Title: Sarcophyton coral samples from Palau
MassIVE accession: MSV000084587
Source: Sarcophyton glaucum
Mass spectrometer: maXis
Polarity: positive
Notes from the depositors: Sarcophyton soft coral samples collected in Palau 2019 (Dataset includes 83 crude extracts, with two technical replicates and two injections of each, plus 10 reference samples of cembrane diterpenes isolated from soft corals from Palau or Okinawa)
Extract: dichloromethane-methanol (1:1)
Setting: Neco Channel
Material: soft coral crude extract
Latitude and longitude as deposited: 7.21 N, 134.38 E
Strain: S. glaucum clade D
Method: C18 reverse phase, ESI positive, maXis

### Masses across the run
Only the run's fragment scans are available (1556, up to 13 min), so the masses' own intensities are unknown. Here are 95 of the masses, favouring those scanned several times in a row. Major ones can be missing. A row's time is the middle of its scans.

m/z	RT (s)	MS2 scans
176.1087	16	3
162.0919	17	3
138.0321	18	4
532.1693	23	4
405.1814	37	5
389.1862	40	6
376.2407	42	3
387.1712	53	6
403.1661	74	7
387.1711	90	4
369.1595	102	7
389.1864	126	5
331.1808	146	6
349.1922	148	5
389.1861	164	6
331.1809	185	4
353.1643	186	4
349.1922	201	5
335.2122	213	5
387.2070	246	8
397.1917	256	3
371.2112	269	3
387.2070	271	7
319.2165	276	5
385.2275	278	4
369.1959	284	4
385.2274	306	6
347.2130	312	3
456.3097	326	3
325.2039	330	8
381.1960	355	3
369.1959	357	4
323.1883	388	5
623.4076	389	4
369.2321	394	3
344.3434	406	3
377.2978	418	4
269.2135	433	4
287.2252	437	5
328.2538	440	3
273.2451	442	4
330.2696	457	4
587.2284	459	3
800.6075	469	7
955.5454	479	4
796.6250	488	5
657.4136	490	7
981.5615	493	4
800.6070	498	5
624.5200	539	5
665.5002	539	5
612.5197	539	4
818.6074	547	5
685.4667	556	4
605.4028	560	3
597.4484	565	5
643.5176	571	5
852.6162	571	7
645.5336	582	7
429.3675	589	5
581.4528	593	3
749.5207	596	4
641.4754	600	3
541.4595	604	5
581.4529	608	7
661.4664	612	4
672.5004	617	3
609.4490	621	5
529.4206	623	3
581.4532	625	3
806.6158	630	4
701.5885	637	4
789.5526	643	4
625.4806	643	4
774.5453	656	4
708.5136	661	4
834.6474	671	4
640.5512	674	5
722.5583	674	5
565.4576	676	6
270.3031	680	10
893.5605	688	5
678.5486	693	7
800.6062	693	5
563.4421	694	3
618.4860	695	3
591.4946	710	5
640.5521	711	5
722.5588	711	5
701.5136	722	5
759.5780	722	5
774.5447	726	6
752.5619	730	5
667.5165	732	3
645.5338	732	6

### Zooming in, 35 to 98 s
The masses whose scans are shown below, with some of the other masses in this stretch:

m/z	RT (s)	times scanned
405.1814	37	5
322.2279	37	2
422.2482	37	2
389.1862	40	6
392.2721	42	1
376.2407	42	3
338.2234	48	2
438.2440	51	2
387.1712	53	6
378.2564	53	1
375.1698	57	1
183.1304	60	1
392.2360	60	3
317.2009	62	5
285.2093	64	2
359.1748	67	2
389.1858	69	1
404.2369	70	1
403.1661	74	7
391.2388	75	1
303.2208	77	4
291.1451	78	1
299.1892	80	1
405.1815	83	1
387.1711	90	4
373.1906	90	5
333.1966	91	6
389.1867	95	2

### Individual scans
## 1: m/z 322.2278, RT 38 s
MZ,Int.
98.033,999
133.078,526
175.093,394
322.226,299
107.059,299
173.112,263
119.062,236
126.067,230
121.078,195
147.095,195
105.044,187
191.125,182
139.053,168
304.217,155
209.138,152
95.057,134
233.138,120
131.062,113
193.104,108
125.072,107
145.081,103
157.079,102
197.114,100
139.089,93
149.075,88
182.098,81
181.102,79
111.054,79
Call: Neutral losses: H2O to 304.217. No formula scored well. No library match.

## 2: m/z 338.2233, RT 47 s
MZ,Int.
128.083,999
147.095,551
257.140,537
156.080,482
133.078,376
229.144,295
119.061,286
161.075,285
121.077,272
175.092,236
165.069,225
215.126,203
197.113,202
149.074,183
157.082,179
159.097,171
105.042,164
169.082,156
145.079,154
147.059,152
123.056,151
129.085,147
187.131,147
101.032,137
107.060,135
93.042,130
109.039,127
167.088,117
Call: Low-mass fragments fit 107.060 C6H7N2+. No formula scored well. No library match.

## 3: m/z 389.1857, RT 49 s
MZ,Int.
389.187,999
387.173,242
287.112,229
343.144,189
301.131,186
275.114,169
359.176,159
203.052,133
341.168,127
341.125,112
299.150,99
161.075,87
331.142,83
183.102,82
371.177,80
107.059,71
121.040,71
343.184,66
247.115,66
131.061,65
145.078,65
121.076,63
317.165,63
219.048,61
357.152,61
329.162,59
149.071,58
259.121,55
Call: Neutral losses: CH2O to 359.176, C2H6O to 343.144. No formula scored well. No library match.

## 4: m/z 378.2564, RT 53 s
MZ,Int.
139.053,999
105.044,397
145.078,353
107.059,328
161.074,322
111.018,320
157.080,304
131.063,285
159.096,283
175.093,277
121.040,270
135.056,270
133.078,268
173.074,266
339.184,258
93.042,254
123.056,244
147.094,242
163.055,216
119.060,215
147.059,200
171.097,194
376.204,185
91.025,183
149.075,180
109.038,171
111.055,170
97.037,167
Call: Low-mass fragments fit 163.055 C13H7+, 123.056 C6H7N2O+, 119.060 C7H7N2+. No formula scored well. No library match.

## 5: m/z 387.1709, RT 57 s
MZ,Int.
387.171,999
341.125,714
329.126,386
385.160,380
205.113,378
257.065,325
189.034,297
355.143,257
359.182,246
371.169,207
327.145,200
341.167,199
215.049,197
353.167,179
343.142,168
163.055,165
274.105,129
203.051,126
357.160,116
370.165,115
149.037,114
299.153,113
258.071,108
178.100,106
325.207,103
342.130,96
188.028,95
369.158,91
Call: Probably not a sample metabolite as such: calcium adduct ion, CaC18H30NO4Na+. Confidence 0.61.

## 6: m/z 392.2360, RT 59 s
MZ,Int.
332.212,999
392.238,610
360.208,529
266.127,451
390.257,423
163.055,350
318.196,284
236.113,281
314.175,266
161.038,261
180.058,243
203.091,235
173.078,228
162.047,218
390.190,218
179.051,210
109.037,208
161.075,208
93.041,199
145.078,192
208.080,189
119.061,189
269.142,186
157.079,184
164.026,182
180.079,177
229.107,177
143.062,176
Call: Neutral losses: CH4O to 360.208. Low-mass fragments fit 163.055 C13H7+, 119.061 C7H7N2+. No formula scored well. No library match.

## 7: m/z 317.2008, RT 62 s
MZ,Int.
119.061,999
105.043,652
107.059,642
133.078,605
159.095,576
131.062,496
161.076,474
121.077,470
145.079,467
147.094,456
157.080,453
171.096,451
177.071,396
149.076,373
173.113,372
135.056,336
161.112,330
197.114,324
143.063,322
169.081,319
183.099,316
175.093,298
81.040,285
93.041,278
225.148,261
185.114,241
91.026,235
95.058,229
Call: Low-mass fragments fit 119.061 C7H7N2+. No formula scored well. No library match.

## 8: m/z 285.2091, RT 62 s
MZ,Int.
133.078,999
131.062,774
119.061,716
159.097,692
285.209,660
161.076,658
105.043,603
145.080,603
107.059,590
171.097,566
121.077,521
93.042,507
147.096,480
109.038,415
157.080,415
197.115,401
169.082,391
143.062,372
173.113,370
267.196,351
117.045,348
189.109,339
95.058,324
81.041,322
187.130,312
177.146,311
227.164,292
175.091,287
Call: Low-mass fragments fit 119.061 C7H7N2+, 117.045 C7H5N2+. No formula scored well. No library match.

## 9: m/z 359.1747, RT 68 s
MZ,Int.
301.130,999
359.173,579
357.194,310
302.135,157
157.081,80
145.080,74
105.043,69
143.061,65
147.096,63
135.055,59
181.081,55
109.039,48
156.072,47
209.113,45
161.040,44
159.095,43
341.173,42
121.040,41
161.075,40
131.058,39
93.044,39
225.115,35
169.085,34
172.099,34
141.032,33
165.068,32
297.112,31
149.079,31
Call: Reads as metal adduct ion. Confidence 0.56.

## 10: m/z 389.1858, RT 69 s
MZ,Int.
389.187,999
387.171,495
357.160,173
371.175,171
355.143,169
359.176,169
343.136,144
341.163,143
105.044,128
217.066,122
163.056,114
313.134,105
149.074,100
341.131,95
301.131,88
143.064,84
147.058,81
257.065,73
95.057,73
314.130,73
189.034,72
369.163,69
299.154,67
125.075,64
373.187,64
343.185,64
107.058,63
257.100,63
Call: Neutral losses: H2O to 371.175, CH4O to 357.160. No formula scored well. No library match.

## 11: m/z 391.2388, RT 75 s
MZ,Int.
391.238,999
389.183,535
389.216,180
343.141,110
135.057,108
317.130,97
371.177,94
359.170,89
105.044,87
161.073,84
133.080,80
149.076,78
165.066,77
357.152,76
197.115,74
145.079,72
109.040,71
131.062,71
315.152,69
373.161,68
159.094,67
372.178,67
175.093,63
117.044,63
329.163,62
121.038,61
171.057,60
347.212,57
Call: Low-mass fragments fit 117.044 C7H5N2+, 109.040 C5H5N2O+. No formula scored well. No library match.

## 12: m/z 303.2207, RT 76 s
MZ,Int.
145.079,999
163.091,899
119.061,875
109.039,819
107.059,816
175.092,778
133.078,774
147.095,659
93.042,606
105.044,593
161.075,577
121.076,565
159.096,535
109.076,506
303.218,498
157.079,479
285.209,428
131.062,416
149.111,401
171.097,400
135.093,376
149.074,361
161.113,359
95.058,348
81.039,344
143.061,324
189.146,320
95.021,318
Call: Neutral losses: H2O to 285.209. No formula scored well. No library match.

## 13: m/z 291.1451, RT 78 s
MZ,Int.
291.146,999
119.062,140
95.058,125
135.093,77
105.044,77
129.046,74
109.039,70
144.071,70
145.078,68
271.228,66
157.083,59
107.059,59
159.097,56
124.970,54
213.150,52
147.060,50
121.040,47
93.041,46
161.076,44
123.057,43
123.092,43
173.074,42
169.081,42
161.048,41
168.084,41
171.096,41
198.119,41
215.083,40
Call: Low-mass fragments fit 123.092 C7H11N2+, 109.039 C5H5N2O+. No formula scored well. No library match.

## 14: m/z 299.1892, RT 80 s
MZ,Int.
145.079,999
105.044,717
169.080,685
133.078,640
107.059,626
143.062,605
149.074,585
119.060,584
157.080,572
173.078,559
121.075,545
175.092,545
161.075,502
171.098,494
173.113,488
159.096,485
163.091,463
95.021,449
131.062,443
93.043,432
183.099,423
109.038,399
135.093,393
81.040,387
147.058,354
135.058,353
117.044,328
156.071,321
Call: No formula scored well. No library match.

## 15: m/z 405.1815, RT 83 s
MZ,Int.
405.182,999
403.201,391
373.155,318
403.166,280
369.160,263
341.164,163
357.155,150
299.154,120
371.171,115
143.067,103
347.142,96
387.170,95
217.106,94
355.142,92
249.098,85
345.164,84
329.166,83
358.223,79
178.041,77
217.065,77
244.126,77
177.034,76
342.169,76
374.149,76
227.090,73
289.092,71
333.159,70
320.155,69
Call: Best ion formula, uncertain: C24H25N2O4+.

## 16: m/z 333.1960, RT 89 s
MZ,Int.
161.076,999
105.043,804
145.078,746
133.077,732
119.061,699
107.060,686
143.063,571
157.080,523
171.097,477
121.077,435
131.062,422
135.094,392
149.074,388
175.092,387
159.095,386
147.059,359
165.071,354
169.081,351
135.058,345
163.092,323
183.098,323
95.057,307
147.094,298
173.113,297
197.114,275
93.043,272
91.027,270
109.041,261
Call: No formula scored well. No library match.

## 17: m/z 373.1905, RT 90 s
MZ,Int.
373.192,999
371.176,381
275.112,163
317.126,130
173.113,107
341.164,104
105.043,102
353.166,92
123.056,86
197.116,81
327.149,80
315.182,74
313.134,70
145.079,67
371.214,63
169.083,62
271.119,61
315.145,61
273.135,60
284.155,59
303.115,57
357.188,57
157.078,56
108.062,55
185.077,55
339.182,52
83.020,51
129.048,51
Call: Neutral losses: CH4O to 341.164, C4H8 to 317.126. Low-mass fragments fit 123.056 C6H7N2O+. No formula scored well. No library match.

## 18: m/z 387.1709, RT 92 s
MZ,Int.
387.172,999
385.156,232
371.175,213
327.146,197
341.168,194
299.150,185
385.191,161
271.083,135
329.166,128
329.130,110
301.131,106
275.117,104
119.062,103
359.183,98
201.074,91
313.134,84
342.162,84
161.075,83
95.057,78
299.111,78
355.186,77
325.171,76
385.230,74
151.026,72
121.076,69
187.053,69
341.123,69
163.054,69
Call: Best ion formula, uncertain: C24H23N2O3+.

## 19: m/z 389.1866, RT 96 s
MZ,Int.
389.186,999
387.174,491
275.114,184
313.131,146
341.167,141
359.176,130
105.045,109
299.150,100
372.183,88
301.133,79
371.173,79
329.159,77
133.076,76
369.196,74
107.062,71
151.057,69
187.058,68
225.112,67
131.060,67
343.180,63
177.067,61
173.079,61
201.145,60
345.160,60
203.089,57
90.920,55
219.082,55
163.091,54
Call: Best ion formula, uncertain: C24H25N2O3+. This scan alone may not settle the call.

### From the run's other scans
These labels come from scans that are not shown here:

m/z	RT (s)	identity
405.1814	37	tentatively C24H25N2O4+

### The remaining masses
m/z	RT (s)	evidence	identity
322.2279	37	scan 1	unlabelled
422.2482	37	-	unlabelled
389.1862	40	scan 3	unlabelled
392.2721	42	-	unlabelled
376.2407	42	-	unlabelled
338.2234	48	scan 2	unlabelled
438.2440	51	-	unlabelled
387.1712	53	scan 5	probably a calcium adduct ion
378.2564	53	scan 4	unlabelled
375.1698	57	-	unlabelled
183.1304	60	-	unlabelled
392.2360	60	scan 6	unlabelled
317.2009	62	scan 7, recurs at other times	unlabelled (perhaps background, or a peak's tail)
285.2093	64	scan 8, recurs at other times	unlabelled (perhaps background, or a peak's tail)
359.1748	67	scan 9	probably a metal adduct ion
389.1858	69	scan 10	unlabelled
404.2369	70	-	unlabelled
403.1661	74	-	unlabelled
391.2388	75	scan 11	unlabelled
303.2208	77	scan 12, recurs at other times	unlabelled (perhaps background, or a peak's tail)
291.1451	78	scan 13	unlabelled
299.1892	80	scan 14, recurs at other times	unlabelled (perhaps background, or a peak's tail)
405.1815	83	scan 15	tentatively C24H25N2O4+
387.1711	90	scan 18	tentatively C24H23N2O3+
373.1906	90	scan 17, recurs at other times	unlabelled (perhaps background, or a peak's tail)
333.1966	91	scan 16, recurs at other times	unlabelled (perhaps background, or a peak's tail)
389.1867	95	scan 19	tentatively C24H25N2O3+